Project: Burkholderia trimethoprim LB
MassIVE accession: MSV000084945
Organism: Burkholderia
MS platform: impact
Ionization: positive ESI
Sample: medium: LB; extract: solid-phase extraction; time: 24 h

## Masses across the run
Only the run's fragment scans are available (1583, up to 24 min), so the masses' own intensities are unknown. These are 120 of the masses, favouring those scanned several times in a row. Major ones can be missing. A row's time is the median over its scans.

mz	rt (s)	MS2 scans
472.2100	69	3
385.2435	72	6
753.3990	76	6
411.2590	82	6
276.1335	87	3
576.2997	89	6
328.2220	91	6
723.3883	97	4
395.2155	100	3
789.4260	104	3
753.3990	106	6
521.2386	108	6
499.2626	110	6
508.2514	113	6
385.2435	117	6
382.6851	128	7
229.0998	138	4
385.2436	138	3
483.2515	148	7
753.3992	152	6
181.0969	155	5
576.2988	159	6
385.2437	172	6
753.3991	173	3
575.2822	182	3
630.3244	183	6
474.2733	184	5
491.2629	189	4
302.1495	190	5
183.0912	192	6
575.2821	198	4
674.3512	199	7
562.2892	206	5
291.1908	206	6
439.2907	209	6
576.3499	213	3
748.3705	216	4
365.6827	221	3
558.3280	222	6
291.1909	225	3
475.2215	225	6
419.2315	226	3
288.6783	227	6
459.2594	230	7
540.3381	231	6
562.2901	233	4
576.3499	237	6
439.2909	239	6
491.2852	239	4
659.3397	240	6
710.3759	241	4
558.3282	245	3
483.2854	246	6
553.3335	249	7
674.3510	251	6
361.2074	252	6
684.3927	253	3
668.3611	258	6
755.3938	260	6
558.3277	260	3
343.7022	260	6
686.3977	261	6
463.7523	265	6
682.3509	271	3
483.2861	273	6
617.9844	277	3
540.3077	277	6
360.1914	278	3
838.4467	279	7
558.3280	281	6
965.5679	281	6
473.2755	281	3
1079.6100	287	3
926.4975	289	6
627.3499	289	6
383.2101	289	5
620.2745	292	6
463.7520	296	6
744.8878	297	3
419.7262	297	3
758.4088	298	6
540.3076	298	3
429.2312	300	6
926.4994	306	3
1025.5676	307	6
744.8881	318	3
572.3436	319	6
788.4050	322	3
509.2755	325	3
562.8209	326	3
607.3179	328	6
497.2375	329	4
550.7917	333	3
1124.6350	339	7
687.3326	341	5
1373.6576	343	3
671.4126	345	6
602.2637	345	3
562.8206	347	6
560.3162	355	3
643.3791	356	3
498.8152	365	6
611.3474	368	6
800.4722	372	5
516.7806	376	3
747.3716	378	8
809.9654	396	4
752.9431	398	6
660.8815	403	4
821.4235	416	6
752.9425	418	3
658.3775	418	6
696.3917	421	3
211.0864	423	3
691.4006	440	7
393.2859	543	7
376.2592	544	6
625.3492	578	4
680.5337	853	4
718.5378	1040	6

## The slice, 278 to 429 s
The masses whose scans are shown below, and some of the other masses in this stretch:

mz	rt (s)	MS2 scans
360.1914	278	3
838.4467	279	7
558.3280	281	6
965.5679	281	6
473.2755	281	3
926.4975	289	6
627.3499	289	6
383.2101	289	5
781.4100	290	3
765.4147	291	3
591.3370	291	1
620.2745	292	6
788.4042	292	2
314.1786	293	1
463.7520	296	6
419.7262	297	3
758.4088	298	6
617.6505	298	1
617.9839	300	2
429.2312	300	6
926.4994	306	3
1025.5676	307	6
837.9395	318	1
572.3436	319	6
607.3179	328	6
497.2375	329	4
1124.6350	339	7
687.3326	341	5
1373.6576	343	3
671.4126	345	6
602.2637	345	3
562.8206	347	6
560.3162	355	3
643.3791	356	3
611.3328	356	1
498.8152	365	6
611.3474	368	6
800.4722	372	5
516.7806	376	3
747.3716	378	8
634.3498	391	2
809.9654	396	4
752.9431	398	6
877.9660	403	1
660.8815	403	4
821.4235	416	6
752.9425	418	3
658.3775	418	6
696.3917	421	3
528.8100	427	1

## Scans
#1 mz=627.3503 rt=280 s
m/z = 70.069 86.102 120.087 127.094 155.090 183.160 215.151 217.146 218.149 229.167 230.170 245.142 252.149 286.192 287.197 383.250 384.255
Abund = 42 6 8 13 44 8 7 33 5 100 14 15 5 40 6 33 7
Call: Tentative composition C32H47N6O7+. This scan alone may not settle the call. Confidence 0.72.
Peak formulas, by exact mass: m/z 286.192 C17H24N3O+ | m/z 252.149 C16H18N3+ | m/z 245.142 C15H19NO2+• | m/z 215.151 C9H19N4O2+ | m/z 183.160 C9H19N4+
Structure candidates for C32H46N6O7 [M+H]+, most likely first: 0.24 Isoleucine, L-prolyl-phenylalanyl-prolylglycyl-prolyl-, CCC(C)C(NC(=O)C1CCCN1C(=O)CNC(=O)C1CCCN1C(=O)C(Cc1ccccc1)NC(=O)C1CCCN1)C(=O)O | 0.76 other

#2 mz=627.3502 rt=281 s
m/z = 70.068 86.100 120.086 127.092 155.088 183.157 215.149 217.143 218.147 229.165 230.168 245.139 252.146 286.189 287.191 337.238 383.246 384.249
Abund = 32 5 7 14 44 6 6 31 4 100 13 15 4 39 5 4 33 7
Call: Ion C32H47N6O7+, likely [M+H]+ of C32H46N6O7; structure open. This scan alone may not settle the call. Confidence 0.77.
Peak formulas, by exact mass: m/z 252.146 C11H18N5O2+ | m/z 217.143 C11H21O4+ | m/z 215.149 C9H19N4O2+
Structure candidates for C32H46N6O7 [M+H]+, most likely first: 0.28 Isoleucine, L-prolyl-phenylalanyl-prolylglycyl-prolyl-, CCC(C)C(NC(=O)C1CCCN1C(=O)CNC(=O)C1CCCN1C(=O)C(Cc1ccccc1)NC(=O)C1CCCN1)C(=O)O | 0.72 other

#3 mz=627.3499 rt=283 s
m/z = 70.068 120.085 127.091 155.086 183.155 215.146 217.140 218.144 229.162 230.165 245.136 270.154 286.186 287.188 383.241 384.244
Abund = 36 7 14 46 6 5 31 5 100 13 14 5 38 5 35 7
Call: Composition C32H47N6O7+; not identified further. This scan alone may not settle the call.

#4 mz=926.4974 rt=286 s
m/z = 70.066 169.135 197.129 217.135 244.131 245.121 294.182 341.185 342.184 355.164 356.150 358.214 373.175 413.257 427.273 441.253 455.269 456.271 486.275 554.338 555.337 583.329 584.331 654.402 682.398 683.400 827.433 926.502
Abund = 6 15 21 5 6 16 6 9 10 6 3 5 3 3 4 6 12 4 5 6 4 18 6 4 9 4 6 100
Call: Tentative composition C45H68N9O12+. Confidence 0.70.
Peak formulas, by exact mass: m/z 926.502 C45H68N9O12+ precursor | m/z 294.182 C15H24N3O3+ | m/z 244.131 C11H14N7+ | m/z 197.129 C10H17N2O2+
Structure candidates for C45H67N9O12 [M+H]+, most likely first: 0.11 CCC(C)C(NC(=O)C(Cc1ccccc1)NC(=O)C1CCCN1C(=O)C1CCCN1C(=O)C(N)C(C)C)C(=O)NC(CCC(N)=O)C(=O)N1CCCC1C(=O)NC(CCC(=O)O)C(=O)O | 0.03 CC(C)CC(NC(=O)C(Cc1ccccc1)NC(=O)C1CCCN1C(=O)C1CCCN1C(=O)C(N)C(C)C)C(=O)NC(CCC(N)=O)C(=O)N1CCCC1C(=O)NC(CCC(=O)O)C(=O)O (in silico) | 0.86 other

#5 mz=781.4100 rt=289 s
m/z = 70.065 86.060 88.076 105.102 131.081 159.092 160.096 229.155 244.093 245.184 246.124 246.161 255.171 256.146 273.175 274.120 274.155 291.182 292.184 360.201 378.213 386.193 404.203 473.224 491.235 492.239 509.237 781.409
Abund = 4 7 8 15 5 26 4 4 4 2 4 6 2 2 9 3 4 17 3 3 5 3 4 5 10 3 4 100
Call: Fragments with one fitting formula: 159.092 C10H11N2+, 131.081 C5H11N2O2+, 105.102 C4H13N2O+, 88.076 C4H10NO+, 86.060 C4H8NO+, 70.065 C4H8N+. Commonly read as 159.092 (tryptophan immonium), 70.065 (proline immonium), though other structures fit.

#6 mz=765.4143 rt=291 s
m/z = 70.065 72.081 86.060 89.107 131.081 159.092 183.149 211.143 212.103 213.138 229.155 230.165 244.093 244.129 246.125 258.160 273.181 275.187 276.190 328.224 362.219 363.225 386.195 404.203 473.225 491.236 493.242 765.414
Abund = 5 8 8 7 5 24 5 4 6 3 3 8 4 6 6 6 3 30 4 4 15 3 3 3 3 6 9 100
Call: Tentative composition C35H57N8O11+. Confidence 0.50.
Peak formulas, by exact mass: m/z 765.414 C35H57N8O11+ precursor | m/z 275.187 C15H23N4O+ | m/z 258.160 C15H20N3O+ | m/z 246.125 C13H16N3O2+ | m/z 244.129 C10H18N3O4+ | m/z 230.165 C14H20N3+ | m/z 229.155 C11H21N2O3+ | m/z 213.138 C14H17N2+ | m/z 212.103 C9H14N3O3+ | m/z 211.143 C11H19N2O2+ | m/z 183.149 C10H19N2O+ | m/z 159.092 C10H11N2+ | m/z 131.081 C5H11N2O2+ | m/z 89.107 C4H13N2+ | m/z 86.060 C4H8NO+ | m/z 72.081 C4H10N+ | m/z 70.065 C4H8N+

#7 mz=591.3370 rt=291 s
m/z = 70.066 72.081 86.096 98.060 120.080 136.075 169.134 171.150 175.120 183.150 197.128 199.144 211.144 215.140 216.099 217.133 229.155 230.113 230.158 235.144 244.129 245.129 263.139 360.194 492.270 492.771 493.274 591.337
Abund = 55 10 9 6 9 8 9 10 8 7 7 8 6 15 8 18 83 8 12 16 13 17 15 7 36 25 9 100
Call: Fragments with one fitting formula: 169.134 C9H17N2O+, 120.080 C8H10N+, 86.096 C5H12N+, 72.081 C4H10N+, 70.066 C4H8N+. Commonly read as 70.066 (proline immonium), though other structures fit.

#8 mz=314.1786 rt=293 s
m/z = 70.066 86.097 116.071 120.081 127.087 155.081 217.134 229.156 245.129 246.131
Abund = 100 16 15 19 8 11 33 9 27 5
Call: Fragments with one fitting formula: 127.087 C6H11N2O+, 120.081 C8H10N+, 116.071 C5H10NO2+, 86.097 C5H12N+, 70.066 C4H8N+. Commonly read as 120.081 (phenylalanine immonium), 86.097 (leucine or isoleucine immonium), 70.066 (proline immonium), though other structures fit.

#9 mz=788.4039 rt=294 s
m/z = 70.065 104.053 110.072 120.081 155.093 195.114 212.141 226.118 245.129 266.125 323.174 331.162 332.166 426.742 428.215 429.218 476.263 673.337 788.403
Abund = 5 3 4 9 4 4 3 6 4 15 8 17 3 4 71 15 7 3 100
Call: Fragments with one fitting formula: 120.081 C8H10N+, 70.065 C4H8N+.

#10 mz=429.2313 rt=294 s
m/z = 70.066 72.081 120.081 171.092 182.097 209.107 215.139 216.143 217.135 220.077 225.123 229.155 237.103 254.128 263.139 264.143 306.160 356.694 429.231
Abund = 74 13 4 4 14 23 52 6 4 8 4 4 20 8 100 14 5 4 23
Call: Fragments with one fitting formula: 72.081 C4H10N+, 70.066 C4H8N+. Commonly read as 70.066 (proline immonium), though other structures fit.

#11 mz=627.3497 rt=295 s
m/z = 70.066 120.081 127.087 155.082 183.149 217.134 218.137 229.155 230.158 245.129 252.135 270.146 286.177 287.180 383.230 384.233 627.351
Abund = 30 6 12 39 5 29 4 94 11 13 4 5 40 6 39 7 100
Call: [M+H]+ of C32H46N6O7; probably Isoleucine, L-prolyl-phenylalanyl-prolylglycyl-prolyl-, CCC(C)C(NC(=O)C1CCCN1C(=O)CNC(=O)C1CCCN1C(=O)C(Cc1ccccc1)NC(=O)C1CCCN1)C(=O)O or a near isomer. Confidence 0.71. Class: Polypeptides.
Peak formulas, by exact mass: m/z 627.351 C32H47N6O7+ precursor | m/z 383.230 C18H31N4O5+ | m/z 286.177 C13H24N3O4+ | m/z 270.146 C12H20N3O4+ | m/z 252.135 C12H18N3O3+ | m/z 245.129 C14H17N2O2+ | m/z 229.155 C11H21N2O3+ | m/z 217.134 C13H17N2O+ | m/z 183.149 C10H19N2O+ | m/z 155.082 C7H11N2O2+ | m/z 127.087 C6H11N2O+ | m/z 120.081 C8H10N+ | m/z 70.066 C4H8N+

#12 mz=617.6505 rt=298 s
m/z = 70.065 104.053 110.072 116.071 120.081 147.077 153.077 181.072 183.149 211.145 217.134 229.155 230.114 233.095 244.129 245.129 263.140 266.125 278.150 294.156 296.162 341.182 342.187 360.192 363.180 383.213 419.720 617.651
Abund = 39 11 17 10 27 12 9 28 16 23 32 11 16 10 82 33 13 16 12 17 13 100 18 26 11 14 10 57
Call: Fragments with one fitting formula: 147.077 C5H11N2O3+, 120.081 C8H10N+, 116.071 C5H10NO2+, 70.065 C4H8N+. Commonly read as 120.081 (phenylalanine immonium), 70.065 (proline immonium), though other structures fit.

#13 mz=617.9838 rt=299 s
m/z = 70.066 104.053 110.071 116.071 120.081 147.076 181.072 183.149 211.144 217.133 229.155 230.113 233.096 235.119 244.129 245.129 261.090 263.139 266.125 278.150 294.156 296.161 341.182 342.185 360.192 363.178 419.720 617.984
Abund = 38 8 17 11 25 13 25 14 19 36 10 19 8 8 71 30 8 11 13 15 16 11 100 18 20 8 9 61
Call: Fragments with one fitting formula: 147.076 C5H11N2O3+, 120.081 C8H10N+, 116.071 C5H10NO2+, 70.066 C4H8N+. Commonly read as 120.081 (phenylalanine immonium), 70.066 (proline immonium), though other structures fit.

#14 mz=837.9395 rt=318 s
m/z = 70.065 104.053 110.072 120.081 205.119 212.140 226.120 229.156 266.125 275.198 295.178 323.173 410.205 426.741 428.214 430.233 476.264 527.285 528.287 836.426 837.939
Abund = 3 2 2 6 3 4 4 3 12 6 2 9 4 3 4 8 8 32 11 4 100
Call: Fragments with one fitting formula: 120.081 C8H10N+, 70.065 C4H8N+. Commonly read as 120.081 (phenylalanine immonium), though other structures fit.

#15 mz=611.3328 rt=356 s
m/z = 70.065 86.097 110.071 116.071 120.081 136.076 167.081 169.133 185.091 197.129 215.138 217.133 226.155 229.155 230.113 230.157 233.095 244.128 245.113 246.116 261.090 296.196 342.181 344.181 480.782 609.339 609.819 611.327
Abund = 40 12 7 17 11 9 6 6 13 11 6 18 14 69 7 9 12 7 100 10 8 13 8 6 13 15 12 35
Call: Fragments with one fitting formula: 136.076 C8H10NO+, 120.081 C8H10N+, 116.071 C5H10NO2+, 86.097 C5H12N+, 70.065 C4H8N+. Commonly read as 70.065 (proline immonium), though other structures fit.

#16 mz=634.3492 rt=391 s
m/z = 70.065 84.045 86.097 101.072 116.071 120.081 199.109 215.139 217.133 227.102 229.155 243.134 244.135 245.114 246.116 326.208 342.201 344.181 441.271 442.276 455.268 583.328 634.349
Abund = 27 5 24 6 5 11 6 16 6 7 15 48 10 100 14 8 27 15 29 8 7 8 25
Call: Fragments with one fitting formula: 120.081 C8H10N+, 116.071 C5H10NO2+, 101.072 C4H9N2O+, 86.097 C5H12N+, 70.065 C4H8N+. Commonly read as 86.097 (leucine or isoleucine immonium), 70.065 (proline immonium), though other structures fit.

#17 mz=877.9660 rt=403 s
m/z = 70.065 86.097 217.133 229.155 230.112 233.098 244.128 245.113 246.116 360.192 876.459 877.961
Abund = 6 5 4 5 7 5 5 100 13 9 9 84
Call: Fragments with one fitting formula: 86.097 C5H12N+, 70.065 C4H8N+.

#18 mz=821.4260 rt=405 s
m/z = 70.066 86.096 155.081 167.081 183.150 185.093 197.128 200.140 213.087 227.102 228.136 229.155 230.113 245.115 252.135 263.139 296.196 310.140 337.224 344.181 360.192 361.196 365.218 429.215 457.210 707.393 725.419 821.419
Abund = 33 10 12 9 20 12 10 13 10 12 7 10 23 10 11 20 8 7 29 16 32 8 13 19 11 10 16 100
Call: Fragments with one fitting formula: 86.096 C5H12N+, 70.066 C4H8N+. Commonly read as 86.096 (leucine or isoleucine immonium), 70.066 (proline immonium), though other structures fit.

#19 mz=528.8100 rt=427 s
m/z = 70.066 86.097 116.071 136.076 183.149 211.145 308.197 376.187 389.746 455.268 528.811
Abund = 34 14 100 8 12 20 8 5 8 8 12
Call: Fragments with one fitting formula: 136.076 C8H10NO+, 116.071 C5H10NO2+, 86.097 C5H12N+, 70.066 C4H8N+. Commonly read as 70.066 (proline immonium), though other structures fit.

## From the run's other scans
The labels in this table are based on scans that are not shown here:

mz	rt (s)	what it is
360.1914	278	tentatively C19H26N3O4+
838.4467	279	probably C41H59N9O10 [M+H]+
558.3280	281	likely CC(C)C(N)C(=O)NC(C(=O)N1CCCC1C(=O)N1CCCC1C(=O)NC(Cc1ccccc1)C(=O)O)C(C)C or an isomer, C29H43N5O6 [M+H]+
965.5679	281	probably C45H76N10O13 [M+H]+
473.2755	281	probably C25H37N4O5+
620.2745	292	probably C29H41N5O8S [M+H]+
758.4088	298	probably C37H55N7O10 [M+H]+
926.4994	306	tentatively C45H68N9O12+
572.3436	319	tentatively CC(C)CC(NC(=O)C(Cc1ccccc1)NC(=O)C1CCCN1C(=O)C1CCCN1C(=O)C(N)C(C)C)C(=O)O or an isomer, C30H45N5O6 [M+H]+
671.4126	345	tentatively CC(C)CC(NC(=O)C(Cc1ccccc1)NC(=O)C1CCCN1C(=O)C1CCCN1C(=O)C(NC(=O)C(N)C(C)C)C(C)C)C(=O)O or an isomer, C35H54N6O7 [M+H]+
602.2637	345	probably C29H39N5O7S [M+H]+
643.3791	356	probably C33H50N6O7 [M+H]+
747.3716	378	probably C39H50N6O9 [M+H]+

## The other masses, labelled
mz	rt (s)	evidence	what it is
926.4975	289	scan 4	tentatively C45H68N9O12+
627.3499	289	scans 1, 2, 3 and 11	likely Isoleucine, L-prolyl-phenylalanyl-prolylglycyl-prolyl- or an isomer, C32H46N6O7 [M+H]+
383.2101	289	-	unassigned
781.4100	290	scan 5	unassigned
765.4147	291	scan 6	tentatively C35H57N8O11+
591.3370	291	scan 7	unassigned
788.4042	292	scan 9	unassigned
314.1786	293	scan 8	unassigned
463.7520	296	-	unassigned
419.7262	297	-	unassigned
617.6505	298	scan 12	unassigned
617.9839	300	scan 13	unassigned
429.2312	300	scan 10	unassigned
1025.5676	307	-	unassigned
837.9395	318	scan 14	unassigned
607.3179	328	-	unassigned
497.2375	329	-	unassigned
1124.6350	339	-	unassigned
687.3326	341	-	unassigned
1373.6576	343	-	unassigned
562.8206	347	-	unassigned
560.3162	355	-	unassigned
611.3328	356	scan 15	unassigned
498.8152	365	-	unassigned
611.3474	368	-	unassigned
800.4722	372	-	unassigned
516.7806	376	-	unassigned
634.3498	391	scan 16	unassigned
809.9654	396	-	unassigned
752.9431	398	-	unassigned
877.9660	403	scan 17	unassigned
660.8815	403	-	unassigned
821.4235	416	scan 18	unassigned
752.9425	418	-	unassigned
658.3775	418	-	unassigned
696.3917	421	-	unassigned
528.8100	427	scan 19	unassigned